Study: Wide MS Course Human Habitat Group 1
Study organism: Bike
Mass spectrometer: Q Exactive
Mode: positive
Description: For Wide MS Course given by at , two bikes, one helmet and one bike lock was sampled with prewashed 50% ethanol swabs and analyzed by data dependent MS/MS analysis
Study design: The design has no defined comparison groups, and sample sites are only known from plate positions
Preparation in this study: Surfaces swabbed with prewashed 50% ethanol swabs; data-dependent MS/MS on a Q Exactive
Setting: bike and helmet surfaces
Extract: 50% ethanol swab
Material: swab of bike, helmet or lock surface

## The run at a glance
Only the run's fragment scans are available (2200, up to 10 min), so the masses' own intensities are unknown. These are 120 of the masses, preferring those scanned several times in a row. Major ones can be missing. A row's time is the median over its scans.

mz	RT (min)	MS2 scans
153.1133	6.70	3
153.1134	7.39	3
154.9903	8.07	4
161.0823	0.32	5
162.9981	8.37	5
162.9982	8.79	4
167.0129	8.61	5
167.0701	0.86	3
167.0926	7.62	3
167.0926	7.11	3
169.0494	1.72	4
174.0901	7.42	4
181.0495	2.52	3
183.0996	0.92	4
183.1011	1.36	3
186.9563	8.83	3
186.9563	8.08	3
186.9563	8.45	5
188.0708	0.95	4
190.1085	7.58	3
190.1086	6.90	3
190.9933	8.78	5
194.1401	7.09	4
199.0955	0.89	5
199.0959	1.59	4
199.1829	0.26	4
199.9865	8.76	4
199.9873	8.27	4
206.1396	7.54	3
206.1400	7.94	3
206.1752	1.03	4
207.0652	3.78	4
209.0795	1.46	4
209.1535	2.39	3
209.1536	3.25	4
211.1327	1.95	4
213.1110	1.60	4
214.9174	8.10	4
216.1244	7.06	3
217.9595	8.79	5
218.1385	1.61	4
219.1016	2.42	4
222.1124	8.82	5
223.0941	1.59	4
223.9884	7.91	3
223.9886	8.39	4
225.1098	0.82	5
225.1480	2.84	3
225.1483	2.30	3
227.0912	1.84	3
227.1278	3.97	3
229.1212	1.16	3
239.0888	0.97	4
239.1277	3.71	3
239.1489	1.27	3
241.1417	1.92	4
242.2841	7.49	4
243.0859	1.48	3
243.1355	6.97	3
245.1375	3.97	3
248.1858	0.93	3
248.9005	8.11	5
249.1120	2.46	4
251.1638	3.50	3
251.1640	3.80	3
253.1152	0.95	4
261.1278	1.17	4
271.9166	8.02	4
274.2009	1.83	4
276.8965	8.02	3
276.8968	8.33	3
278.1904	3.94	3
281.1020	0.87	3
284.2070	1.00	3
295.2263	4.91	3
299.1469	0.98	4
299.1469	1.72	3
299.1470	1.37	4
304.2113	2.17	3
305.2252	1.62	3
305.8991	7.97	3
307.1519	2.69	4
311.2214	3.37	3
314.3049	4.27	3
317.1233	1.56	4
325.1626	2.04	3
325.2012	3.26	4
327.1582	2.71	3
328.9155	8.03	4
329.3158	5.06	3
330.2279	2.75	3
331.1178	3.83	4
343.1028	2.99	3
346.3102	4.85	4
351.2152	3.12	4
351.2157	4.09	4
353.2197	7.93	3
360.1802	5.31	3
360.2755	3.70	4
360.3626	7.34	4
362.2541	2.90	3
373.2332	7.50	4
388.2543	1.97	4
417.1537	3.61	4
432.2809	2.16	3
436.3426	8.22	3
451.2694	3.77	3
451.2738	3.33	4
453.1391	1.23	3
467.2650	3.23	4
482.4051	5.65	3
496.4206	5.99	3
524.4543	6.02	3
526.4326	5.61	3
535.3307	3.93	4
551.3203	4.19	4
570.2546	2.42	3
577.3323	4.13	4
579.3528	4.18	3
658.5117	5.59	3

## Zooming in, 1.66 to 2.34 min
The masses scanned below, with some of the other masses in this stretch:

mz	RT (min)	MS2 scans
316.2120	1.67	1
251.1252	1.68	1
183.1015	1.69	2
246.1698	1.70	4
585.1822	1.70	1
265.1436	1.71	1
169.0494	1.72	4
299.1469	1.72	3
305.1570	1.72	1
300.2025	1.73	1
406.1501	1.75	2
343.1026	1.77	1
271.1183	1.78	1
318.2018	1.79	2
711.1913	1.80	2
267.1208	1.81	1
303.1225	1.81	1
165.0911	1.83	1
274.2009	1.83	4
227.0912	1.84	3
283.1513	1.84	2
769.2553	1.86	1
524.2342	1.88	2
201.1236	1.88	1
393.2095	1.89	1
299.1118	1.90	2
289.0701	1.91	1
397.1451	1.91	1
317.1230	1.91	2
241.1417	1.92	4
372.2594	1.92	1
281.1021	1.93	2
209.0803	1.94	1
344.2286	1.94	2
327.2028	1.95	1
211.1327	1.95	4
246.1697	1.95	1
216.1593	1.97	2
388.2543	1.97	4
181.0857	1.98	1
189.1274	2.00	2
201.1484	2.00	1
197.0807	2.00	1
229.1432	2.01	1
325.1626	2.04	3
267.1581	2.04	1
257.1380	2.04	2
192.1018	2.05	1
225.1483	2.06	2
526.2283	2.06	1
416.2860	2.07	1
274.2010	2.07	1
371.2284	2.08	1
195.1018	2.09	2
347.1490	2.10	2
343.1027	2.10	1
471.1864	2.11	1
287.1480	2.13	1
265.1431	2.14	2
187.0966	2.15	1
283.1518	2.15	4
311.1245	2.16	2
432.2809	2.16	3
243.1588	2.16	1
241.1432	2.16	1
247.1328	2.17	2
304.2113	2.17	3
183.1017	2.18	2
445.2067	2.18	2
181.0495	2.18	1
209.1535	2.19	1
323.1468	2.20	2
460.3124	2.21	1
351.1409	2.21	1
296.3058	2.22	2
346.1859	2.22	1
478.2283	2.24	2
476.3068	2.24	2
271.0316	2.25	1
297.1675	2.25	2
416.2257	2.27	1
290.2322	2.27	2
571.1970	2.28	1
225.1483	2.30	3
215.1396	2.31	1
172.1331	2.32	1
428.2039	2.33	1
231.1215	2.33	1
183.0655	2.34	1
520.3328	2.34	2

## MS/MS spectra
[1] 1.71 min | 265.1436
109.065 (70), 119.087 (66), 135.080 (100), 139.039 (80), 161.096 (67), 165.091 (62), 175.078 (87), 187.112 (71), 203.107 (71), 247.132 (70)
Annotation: Precursor loses H2O to 247.132. By mass alone: 139.039 C7H7O3+, 109.065 C7H9O+.

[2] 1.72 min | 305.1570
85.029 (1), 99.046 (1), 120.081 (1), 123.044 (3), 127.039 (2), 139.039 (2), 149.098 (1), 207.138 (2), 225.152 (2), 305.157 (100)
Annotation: By mass alone: 123.044 C7H7O2+, 120.081 C8H10N+, 85.029 C4H5O2+. Possible markers: 120.081 (phenylalanine immonium).

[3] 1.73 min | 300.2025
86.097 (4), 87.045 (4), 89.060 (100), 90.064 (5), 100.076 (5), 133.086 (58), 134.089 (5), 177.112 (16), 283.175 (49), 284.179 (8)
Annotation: C12H26O7, seen as [M+NH4]+; assigned to Hexaethylene glycol, OCCOCCOCCOCCOCCOCCO.
Annotated peaks: 283.175: C12H27O7+; 133.086: C6H13O3+ (piece *CCOCCOCCO); 89.060: C4H9O2+ (piece *CCOCCO); 87.045: C4H7O2+
Structure candidates for C12H26O7 [M+NH4]+, most likely first: Hexaethylene glycol, OCCOCCOCCOCCOCCOCCO (92%); none of these (8%)

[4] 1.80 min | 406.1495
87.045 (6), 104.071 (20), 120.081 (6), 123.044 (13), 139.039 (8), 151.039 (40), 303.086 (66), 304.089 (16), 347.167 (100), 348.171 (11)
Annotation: C20H24NO8+; most likely C20H23NO8 as [M+H]+. No structure assigned.
Annotated peaks: 303.086: C16H15O6+; 151.039: C8H7O3+; 139.039: C7H7O3+; 123.044: C7H7O2+; 120.081: C8H10N+; 104.071: C4H10NO2+
Structure candidates for C20H23NO8 [M+H]+, most likely first: O=C(O)CCCNCc1c(O)cc(O)c2c1OC(c1ccc(O)c(O)c1)C(O)C2 (in silico) (14%); none of these (86%)

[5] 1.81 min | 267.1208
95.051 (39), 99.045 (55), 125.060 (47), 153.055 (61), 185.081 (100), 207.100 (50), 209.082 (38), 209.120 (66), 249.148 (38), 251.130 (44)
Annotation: Precursor loses C2H4O2 to 207.100. By mass alone: 153.055 C8H9O3+, 125.060 C7H9O2+, 99.045 C5H7O2+.

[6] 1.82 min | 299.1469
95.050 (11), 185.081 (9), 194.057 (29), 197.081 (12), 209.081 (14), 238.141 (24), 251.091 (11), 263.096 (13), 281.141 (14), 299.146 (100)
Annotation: By mass alone: 95.050 C6H7O+.

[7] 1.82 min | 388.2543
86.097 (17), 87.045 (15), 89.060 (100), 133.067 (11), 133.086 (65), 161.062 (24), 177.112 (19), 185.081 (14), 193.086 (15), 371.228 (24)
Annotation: [M+NH4]+ of C16H34O9, probably Octaethylene glycol, OCCOCCOCCOCCOCCOCCOCCOCCO. Likely class: Organooxygen compounds.
Annotated peaks: 371.228: C16H35O9+; 193.086: C11H13O3+; 185.081: C9H13O4+; 177.112: C8H17O4+ (piece *CCOCCOCCOCCO); 133.086: C6H13O3+ (piece *CCOCCOCCO); 89.060: C4H9O2+ (piece *CCOCCO); 87.045: C4H7O2+
Structure candidates for C16H34O9 [M+NH4]+, most likely first: Octaethylene glycol, OCCOCCOCCOCCOCCOCCOCCOCCO (85%); none of these (15%)

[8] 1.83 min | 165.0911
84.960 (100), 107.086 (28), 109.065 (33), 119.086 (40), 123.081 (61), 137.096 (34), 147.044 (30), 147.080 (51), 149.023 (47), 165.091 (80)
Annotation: Precursor loses H2O to 147.080, CO to 137.096, CH2O2 to 119.086. By mass alone: 119.086 C9H11+, 109.065 C7H9O+, 107.086 C8H11+.

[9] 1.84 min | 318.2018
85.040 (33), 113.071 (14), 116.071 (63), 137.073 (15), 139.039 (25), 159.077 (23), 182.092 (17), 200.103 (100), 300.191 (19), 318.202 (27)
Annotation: Tentative composition C14H28N3O5+.
Annotated peaks: 318.202: C14H28N3O5+ precursor; 300.191: C14H26N3O4+; 200.103: C8H14N3O3+; 159.077: C6H11N2O3+; 139.039: C7H7O3+; 116.071: C5H10NO2+; 113.071: C5H9N2O+; 85.040: C3H5N2O+

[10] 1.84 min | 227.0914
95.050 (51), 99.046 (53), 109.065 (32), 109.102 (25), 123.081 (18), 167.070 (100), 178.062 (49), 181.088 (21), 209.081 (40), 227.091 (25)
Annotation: C11H15O5+; most likely C11H14O5 as [M+H]+. No structure assigned. This scan alone may not settle the call.
Annotated peaks: 227.091: C11H15O5+ precursor; 209.081: C11H13O4+; 178.062: C10H10O3+•; 167.070: C9H11O3+; 109.102: C8H13+; 109.065: C7H9O+; 95.050: C6H7O+

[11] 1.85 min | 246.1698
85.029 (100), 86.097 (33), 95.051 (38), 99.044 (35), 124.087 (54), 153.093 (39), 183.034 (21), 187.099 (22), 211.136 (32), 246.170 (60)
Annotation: Tentative composition C12H24NO4+.

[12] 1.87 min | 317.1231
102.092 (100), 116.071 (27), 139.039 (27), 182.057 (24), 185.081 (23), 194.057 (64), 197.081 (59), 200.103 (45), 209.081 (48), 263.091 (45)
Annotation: C14H21O8+; most likely C14H20O8 as [M+H]+. No structure assigned.
Annotated peaks: 263.091: C14H15O5+; 209.081: C11H13O4+; 197.081: C10H13O4+; 194.057: C10H10O4+•; 185.081: C9H13O4+; 182.057: C9H10O4+•; 139.039: C7H7O3+

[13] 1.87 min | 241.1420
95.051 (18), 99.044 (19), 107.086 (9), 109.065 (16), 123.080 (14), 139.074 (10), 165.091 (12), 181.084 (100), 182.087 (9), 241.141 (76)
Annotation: Tentative composition C11H22NaO4+.
Annotated peaks: 241.141: C11H22NaO4+ precursor; 181.084: C8H14NaO3+; 109.065: C7H9O+; 107.086: C8H11+; 99.044: C5H7O2+

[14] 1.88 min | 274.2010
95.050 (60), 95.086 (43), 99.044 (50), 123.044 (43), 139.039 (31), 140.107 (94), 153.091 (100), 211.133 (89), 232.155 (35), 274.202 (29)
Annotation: Tentative composition C14H28NO4+. This scan alone may not settle the call.
Annotated peaks: 274.202: C14H28NO4+ precursor; 232.155: C11H22NO4+; 211.133: C12H19O3+; 140.107: C8H14NO+; 139.039: C7H7O3+; 123.044: C7H7O2+; 99.044: C5H7O2+; 95.086: C7H11+; 95.050: C6H7O+

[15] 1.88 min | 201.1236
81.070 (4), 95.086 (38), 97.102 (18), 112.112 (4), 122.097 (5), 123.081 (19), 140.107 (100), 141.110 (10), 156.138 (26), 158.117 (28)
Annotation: The ion is C9H17N2O3+. This scan alone may not settle the call.
Annotated peaks: 158.117: C8H16NO2+; 140.107: C8H14NO+; 122.097: C8H12N+; 112.112: C7H14N+; 97.102: C7H13+; 95.086: C7H11+; 81.070: C6H9+

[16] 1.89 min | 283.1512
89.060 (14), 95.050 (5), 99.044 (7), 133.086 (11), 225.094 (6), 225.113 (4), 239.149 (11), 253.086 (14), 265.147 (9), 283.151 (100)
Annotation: Tentative composition C13H24NaO5+. This scan alone may not settle the call.

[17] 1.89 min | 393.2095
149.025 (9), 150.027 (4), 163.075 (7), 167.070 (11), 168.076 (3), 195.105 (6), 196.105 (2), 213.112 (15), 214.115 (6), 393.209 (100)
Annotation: Comes out with scan 7, and together they fit one molecule, C16H34O9, as [M+NH4]+ there and [M+Na]+ here. That would make the ion C16H34NaO9+.

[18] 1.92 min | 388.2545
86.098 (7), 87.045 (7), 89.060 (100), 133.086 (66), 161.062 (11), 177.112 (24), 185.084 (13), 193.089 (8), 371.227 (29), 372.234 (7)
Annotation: [M+NH4]+ of C16H34O9, probably Octaethylene glycol, OCCOCCOCCOCCOCCOCCOCCOCCO. Likely class: Organooxygen compounds.
Annotated peaks: 371.227: C16H35O9+; 177.112: C8H17O4+ (piece *CCOCCOCCOCCO); 133.086: C6H13O3+ (piece *CCOCCOCCO); 89.060: C4H9O2+ (piece *CCOCCO); 87.045: C4H7O2+
Structure candidates for C16H34O9 [M+NH4]+, most likely first: Octaethylene glycol, OCCOCCOCCOCCOCCOCCOCCOCCO (86%); none of these (14%)

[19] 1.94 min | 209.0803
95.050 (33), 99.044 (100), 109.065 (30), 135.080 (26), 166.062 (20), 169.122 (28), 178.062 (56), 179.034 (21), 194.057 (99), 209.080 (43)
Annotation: C11H13O4+; most likely C11H12O4 as [M+H]+. No structure assigned.
Annotated peaks: 209.080: C11H13O4+ precursor; 194.057: C10H10O4+•; 179.034: C9H7O4+; 178.062: C10H10O3+•; 166.062: C9H10O3+•; 109.065: C7H9O+; 99.044: C5H7O2+; 95.050: C6H7O+
Structure candidates for C11H12O4 [M+H]+, most likely first: 4,6,7-trimethoxy-1-benzofuran, COc1cc(OC)c2ccoc2c1OC (21%); 4,5,7-trimethoxy-2-benzofuran, COc1cc(OC)c2cocc2c1OC (4%); 4,5,6-trimethoxy-1-benzofuran, COc1cc2occc2c(OC)c1OC (4%); none of these (71%)

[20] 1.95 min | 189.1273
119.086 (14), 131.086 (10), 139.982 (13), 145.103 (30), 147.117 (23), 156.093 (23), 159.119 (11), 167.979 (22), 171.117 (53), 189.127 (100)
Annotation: The ion is C13H17O+. This scan alone may not settle the call.
Annotated peaks: 189.127: C13H17O+ precursor; 171.117: C13H15+; 156.093: C12H12+•; 147.117: C11H15+; 131.086: C10H11+; 119.086: C9H11+

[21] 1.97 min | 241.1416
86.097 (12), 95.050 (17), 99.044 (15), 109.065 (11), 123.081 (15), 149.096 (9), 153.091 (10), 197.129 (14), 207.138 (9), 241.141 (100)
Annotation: By mass alone: 149.096 C10H13O+, 86.097 C5H12N+. Possible markers: 86.097 (leucine or isoleucine immonium).

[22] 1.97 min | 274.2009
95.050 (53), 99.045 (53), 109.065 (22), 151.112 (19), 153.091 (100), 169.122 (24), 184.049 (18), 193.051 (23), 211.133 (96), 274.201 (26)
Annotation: C14H28NO4+; most likely C14H24O4 as [M+NH4]+. No structure assigned.

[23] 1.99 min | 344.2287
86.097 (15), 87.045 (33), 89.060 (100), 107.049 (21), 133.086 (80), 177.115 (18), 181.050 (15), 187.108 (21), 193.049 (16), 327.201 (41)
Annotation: [M+NH4]+ of C14H30O8, probably heptaethylene glycol, OCCOCCOCCOCCOCCOCCOCCO. This scan alone may not settle the call.
Annotated peaks: 327.201: C14H31O8+; 177.115: C11H15NO+•; 133.086: C6H13O3+ (piece *CCOCCOCCO); 107.049: C7H7O+; 89.060: C4H9O2+ (piece *CCOCCO); 87.045: C4H7O2+
Structure candidates for C14H30O8 [M+NH4]+, most likely first: heptaethylene glycol, OCCOCCOCCOCCOCCOCCOCCO (73%); none of these (27%)

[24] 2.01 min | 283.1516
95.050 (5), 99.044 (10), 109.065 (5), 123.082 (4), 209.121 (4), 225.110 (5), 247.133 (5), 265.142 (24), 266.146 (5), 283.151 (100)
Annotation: C13H24NaO5+; most likely C13H24O5 as [M+Na]+. No structure assigned. This scan alone may not settle the call.
Annotated peaks: 283.151: C13H24NaO5+ precursor; 265.142: C13H22NaO4+; 225.110: C10H18NaO4+; 109.065: C7H9O+; 99.044: C5H7O2+; 95.050: C6H7O+

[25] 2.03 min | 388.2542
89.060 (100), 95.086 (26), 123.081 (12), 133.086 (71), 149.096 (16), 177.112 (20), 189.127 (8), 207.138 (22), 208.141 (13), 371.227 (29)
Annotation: [M+NH4]+ of C16H34O9, probably Octaethylene glycol, OCCOCCOCCOCCOCCOCCOCCOCCO.
Annotated peaks: 371.227: C16H35O9+; 207.138: C13H19O2+; 189.127: C13H17O+; 177.112: C8H17O4+ (piece *CCOCCOCCOCCO); 149.096: C10H13O+; 133.086: C6H13O3+ (piece *CCOCCOCCO); 95.086: C7H11+; 89.060: C4H9O2+ (piece *CCOCCO)
Structure candidates for C16H34O9 [M+NH4]+, most likely first: Octaethylene glycol, OCCOCCOCCOCCOCCOCCOCCOCCO (83%); none of these (17%)

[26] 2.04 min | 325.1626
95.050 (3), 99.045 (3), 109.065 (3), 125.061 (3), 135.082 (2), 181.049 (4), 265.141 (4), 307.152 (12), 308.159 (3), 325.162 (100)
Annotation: Tentative composition C15H26NaO6+.

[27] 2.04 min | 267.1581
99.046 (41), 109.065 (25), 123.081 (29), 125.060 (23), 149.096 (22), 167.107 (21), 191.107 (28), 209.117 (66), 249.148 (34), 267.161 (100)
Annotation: Precursor loses H2O to 249.148. By mass alone: 149.096 C10H13O+, 125.060 C7H9O2+, 109.065 C7H9O+.

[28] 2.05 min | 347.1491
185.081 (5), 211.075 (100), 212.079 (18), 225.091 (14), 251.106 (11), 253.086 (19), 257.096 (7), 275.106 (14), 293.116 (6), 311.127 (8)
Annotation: Tentatively Oc1ccc2cc1-c1cc(ccc1O)CC(O)C(O)CC(O)C(O)C2 or a related isomer (C19H22O6, [M+H]+).
Annotated peaks: 311.127: C19H19O4+; 293.116: C19H17O3+; 275.106: C19H15O2+; 257.096: C19H13O+; 253.086: C16H13O3+; 251.106: C17H15O2+; 225.091: C15H13O2+; 211.075: C14H11O2+; 185.081: C9H13O4+
Structure candidates for C19H22O6 [M+H]+, most likely first: Oc1ccc2cc1-c1cc(ccc1O)CC(O)C(O)CC(O)C(O)C2 (35%); Oc1ccc2cc1-c1cc(ccc1O)CC(O)C(O)C(O)CC(O)C2 (11%); none of these (54%)

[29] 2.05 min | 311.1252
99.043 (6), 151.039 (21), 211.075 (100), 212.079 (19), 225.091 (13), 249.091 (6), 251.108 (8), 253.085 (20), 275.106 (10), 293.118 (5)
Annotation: Tentative formulas, best first: C17H20NaO4+ 0.14.

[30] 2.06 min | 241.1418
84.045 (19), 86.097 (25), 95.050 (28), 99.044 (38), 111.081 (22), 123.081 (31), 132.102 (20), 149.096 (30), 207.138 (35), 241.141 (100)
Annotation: By mass alone: 132.102 C6H14NO2+, 111.081 C7H11O+, 86.097 C5H12N+. Possible markers: 86.097 (leucine or isoleucine immonium).

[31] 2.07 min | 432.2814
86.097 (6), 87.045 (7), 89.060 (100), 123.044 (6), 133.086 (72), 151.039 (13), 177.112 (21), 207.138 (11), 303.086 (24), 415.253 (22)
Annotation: [M+NH4]+ of C18H38O10; best candidate, uncertain: Nonaethylene glycol, OCCOCCOCCOCCOCCOCCOCCOCCOCCO. This scan alone may not settle the call.
Annotated peaks: 415.253: C18H39O10+; 207.138: C13H19O2+; 177.112: C8H17O4+; 151.039: C8H7O3+; 133.086: C6H13O3+; 123.044: C7H7O2+; 89.060: C4H9O2+
Structure candidates for C18H38O10 [M+NH4]+, most likely first: Nonaethylene glycol, OCCOCCOCCOCCOCCOCCOCCOCCOCCO (62%); none of these (38%)

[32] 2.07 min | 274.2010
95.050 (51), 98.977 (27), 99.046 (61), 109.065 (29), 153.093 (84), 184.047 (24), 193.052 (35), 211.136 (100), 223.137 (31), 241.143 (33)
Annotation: Tentative composition C14H28NO4+. This scan alone may not settle the call. Some main peaks are unassigned, so the spectrum may be mixed.

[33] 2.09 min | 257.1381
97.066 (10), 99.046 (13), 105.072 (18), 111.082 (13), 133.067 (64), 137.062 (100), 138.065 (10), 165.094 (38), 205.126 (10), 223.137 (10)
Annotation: Tentative composition C13H21O5+. Another ion of the same compound would help confirm this. Some main peaks are unassigned, so the spectrum may be mixed.

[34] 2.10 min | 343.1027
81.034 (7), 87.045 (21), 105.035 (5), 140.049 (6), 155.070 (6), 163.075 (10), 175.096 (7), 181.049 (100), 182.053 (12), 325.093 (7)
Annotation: Tentatively COc1cc(C(=O)OCC2OC(O)C(O)C(O)C2O)cc(OC)c1O or a related isomer (C15H20O10, [M+H-H2O]+). Likely class: Tannins.
Annotated peaks: 325.093: C15H17O8+; 181.049: C9H9O4+; 175.096: C8H15O4+; 163.075: C10H11O2+; 155.070: C8H11O3+; 87.045: C4H7O2+; 81.034: C5H5O+
Structure candidates, most likely first: COc1cc(C(=O)OCC2OC(O)C(O)C(O)C2O)cc(OC)c1O as [M+H-H2O]+ (33%); Benzoic acid + 1O, 2MeO, O-Hex, COc1cc(C(=O)OC2OC(CO)C(O)C(O)C2O)cc(OC)c1O as [M+H-H2O]+ (9%); COc1cc2cc(OC)c1OC1OC(COC2=O)C(O)C(O)C1O as [M+H]+ (3%); none of these (55%)

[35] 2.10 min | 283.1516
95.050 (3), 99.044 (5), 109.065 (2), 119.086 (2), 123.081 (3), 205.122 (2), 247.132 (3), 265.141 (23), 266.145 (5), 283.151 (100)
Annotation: C13H24NaO5+; most likely C13H24O5 as [M+Na]+. No structure assigned. This scan alone may not settle the call.
Annotated peaks: 283.151: C13H24NaO5+ precursor; 265.141: C13H22NaO4+; 205.122: C13H17O2+; 119.086: C9H11+; 109.065: C7H9O+; 99.044: C5H7O2+; 95.050: C6H7O+

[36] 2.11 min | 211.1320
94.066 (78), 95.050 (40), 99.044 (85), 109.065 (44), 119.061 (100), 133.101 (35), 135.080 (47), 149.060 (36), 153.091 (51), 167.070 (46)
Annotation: Tentative composition C12H19O3+.
Annotated peaks: 167.070: C9H11O3+; 153.091: C9H13O2+; 149.060: C9H9O2+; 133.101: C10H13+; 109.065: C7H9O+; 99.044: C5H7O2+; 95.050: C6H7O+

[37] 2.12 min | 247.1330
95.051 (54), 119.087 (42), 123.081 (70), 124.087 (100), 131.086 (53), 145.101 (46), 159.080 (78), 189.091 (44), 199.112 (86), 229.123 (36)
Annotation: Precursor loses H2O to 229.123. By mass alone: 145.101 C11H13+, 131.086 C10H11+, 124.087 C6H10N3+.

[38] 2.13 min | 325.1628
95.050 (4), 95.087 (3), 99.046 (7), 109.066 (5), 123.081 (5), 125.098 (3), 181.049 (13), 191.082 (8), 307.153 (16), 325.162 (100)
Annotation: Tentative composition C15H26NaO6+. This scan alone may not settle the call.

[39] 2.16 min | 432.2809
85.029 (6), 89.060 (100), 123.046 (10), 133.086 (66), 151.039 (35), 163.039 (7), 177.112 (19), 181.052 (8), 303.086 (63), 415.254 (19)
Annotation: [M+NH4]+ of C18H38O10; best candidate, uncertain: Nonaethylene glycol, OCCOCCOCCOCCOCCOCCOCCOCCOCCO.
Annotated peaks: 415.254: C18H39O10+; 177.112: C8H17O4+; 163.039: C9H7O3+; 151.039: C8H7O3+; 133.086: C6H13O3+; 89.060: C4H9O2+; 85.029: C4H5O2+
Structure candidates for C18H38O10 [M+NH4]+, most likely first: Nonaethylene glycol, OCCOCCOCCOCCOCCOCCOCCOCCOCCO (67%); none of these (33%)

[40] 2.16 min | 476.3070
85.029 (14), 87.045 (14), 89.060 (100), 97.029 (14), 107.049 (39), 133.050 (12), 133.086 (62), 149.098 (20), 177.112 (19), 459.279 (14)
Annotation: [M+NH4]+ of C20H42O11, probably decaethylene glycol, OCCOCCOCCOCCOCCOCCOCCOCCOCCOCCO.
Annotated peaks: 459.279: C20H43O11+; 177.112: C8H17O4+ (piece *CCOCCOCCOCCO); 133.086: C6H13O3+ (piece *CCOCCOCCO); 133.050: C5H9O4+; 107.049: C7H7O+; 97.029: C5H5O2+; 89.060: C4H9O2+ (piece *CCOCCO); 87.045: C4H7O2+; 85.029: C4H5O2+
Structure candidates for C20H42O11 [M+NH4]+, most likely first: decaethylene glycol, OCCOCCOCCOCCOCCOCCOCCOCCOCCOCCO (83%); none of these (17%)

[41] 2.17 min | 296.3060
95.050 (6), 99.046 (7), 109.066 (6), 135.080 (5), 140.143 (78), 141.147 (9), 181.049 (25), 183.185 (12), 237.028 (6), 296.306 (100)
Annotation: Tentative composition C18H38N3+.
Annotated peaks: 296.306: C18H38N3+ precursor; 183.185: C11H23N2+; 140.143: C9H18N+

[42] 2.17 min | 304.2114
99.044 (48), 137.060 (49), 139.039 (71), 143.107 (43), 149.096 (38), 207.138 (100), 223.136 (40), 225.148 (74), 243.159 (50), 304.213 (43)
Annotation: Tentative composition C15H30NO5+. This scan alone may not settle the call.
Annotated peaks: 304.213: C15H30NO5+ precursor; 243.159: C13H23O4+; 225.148: C13H21O3+; 207.138: C13H19O2+; 149.096: C10H13O+; 143.107: C8H15O2+; 139.039: C7H7O3+; 137.060: C8H9O2+; 99.044: C5H7O2+

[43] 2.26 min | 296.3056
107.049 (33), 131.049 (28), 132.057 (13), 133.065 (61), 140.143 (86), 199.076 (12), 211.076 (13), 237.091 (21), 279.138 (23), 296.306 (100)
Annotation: By mass alone: 140.143 C9H18N+.

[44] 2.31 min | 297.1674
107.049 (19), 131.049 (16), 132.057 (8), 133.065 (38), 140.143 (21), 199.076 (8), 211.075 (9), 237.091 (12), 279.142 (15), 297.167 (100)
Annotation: Tentative composition C14H26NaO5+. The call may need more than this one scan.
Annotated peaks: 297.167: C14H26NaO5+ precursor; 133.065: C9H9O+; 132.057: C9H8O+•; 131.049: C9H7O+; 107.049: C7H7O+

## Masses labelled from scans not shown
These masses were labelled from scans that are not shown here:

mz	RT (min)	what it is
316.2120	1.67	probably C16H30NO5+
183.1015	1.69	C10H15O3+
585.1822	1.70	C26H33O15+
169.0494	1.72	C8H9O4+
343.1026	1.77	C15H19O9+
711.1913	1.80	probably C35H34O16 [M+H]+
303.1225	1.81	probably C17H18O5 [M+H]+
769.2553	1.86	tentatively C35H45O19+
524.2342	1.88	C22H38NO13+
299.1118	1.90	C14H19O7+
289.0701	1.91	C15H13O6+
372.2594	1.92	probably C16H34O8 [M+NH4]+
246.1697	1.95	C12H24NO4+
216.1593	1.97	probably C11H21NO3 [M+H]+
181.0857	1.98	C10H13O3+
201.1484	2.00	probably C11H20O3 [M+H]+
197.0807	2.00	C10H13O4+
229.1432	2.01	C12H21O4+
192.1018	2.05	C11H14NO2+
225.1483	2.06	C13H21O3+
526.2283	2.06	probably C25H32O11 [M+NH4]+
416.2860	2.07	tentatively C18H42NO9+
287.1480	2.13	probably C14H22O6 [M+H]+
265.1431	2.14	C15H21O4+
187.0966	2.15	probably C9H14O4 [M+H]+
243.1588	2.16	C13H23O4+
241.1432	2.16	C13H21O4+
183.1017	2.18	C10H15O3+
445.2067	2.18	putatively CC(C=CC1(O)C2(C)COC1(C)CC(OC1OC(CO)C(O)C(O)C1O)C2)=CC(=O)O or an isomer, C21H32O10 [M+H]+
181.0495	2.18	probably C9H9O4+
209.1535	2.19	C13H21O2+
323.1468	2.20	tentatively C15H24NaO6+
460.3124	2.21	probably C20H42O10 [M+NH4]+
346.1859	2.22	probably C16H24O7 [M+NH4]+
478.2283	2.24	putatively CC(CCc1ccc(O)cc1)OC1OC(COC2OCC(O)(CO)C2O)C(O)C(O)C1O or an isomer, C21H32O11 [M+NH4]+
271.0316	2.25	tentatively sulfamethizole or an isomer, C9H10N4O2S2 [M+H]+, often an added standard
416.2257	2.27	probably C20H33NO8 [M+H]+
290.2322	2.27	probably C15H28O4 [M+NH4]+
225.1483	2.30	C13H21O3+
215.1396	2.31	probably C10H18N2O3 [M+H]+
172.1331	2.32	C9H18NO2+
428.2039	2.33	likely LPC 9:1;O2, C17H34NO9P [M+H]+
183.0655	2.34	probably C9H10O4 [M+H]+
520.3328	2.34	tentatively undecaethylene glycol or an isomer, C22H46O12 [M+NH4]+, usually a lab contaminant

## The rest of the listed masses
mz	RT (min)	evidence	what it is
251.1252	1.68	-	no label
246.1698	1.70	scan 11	tentatively C12H24NO4+
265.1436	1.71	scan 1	no label
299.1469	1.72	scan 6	no label
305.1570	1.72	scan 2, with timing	probably [M+Na]+ of the molecule that gives 300.2025 (Hexaethylene glycol), usually a lab contaminant
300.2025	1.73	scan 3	Hexaethylene glycol, C12H26O7 [M+NH4]+, usually a lab contaminant
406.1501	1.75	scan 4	probably C20H23NO8 [M+H]+
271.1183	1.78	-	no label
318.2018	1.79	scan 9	tentatively C14H28N3O5+
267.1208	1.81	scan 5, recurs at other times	no label (perhaps background, or a peak's tail)
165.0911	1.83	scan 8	no label
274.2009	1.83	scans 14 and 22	probably C14H24O4 [M+NH4]+
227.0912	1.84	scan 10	probably C11H14O5 [M+H]+
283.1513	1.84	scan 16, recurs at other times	tentatively C13H24NaO5+ (perhaps background, or a peak's tail)
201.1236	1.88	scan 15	probably C9H17N2O3+
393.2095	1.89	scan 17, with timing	probably [M+Na]+ of the molecule that gives 388.2543 (likely Octaethylene glycol), usually a lab contaminant
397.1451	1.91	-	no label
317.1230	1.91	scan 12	probably C14H20O8 [M+H]+
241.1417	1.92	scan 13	tentatively C11H22NaO4+
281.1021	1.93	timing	probably [M+H-2H2O]+ of the molecule that gives 317.1230 (C14H20O8)
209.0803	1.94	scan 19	probably C11H12O4 [M+H]+
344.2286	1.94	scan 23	likely heptaethylene glycol, C14H30O8 [M+NH4]+, usually a lab contaminant
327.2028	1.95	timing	probably [M+H]+ of the molecule that gives 344.2286 (likely heptaethylene glycol), usually a lab contaminant
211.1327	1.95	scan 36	tentatively C12H19O3+
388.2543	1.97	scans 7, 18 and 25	likely Octaethylene glycol, C16H34O9 [M+NH4]+, usually a lab contaminant
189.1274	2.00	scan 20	probably C13H17O+
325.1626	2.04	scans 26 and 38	tentatively C15H26NaO6+
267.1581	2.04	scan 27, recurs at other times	no label (perhaps background, or a peak's tail)
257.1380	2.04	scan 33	tentatively C13H21O5+ (the spectrum may be mixed)
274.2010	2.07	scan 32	tentatively C14H28NO4+ (the spectrum may be mixed)
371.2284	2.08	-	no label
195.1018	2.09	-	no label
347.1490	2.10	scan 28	tentatively Oc1ccc2cc1-c1cc(ccc1O)CC(O)C(O)CC(O)C(O)C2 or an isomer, C19H22O6 [M+H]+
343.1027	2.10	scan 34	tentatively COc1cc(C(=O)OCC2OC(O)C(O)C(O)C2O)cc(OC)c1O or an isomer, C15H20O10 [M+H-H2O]+
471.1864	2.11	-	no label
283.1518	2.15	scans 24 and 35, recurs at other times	probably C13H24O5 [M+Na]+ (perhaps background, or a peak's tail)
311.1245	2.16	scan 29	no label
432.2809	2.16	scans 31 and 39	tentatively Nonaethylene glycol, C18H38O10 [M+NH4]+, usually a lab contaminant
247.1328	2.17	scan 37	no label
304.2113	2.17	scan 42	tentatively C15H30NO5+
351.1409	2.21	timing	probably [M+Na]+ of the molecule that gives 346.1859 (C16H24O7)
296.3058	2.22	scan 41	tentatively C18H38N3+
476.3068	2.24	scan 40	likely decaethylene glycol, C20H42O11 [M+NH4]+, usually a lab contaminant
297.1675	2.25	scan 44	tentatively C14H26NaO5+
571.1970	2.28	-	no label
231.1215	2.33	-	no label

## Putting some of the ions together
- At 1.73 min, 2 masses probably come from one molecule, Hexaethylene glycol (C12H26O7), usually a lab contaminant: 300.2025 [M+NH4]+ and 305.1570 [M+Na]+.
- At 1.91 min, 2 masses probably come from one molecule, C14H20O8: 317.1230 [M+H]+ and 281.1021 [M+H-2H2O]+.
- At 1.94 min, 2 masses probably come from one molecule, likely heptaethylene glycol (C14H30O8), usually a lab contaminant: 344.2286 [M+NH4]+ and 327.2028 [M+H]+.
- At 1.97 min, 2 masses probably come from one molecule, likely Octaethylene glycol (C16H34O9), usually a lab contaminant: 388.2543 [M+NH4]+ and 393.2095 [M+Na]+.
- At 2.22 min, 2 masses probably come from one molecule, C16H24O7: 346.1859 [M+NH4]+ and 351.1409 [M+Na]+.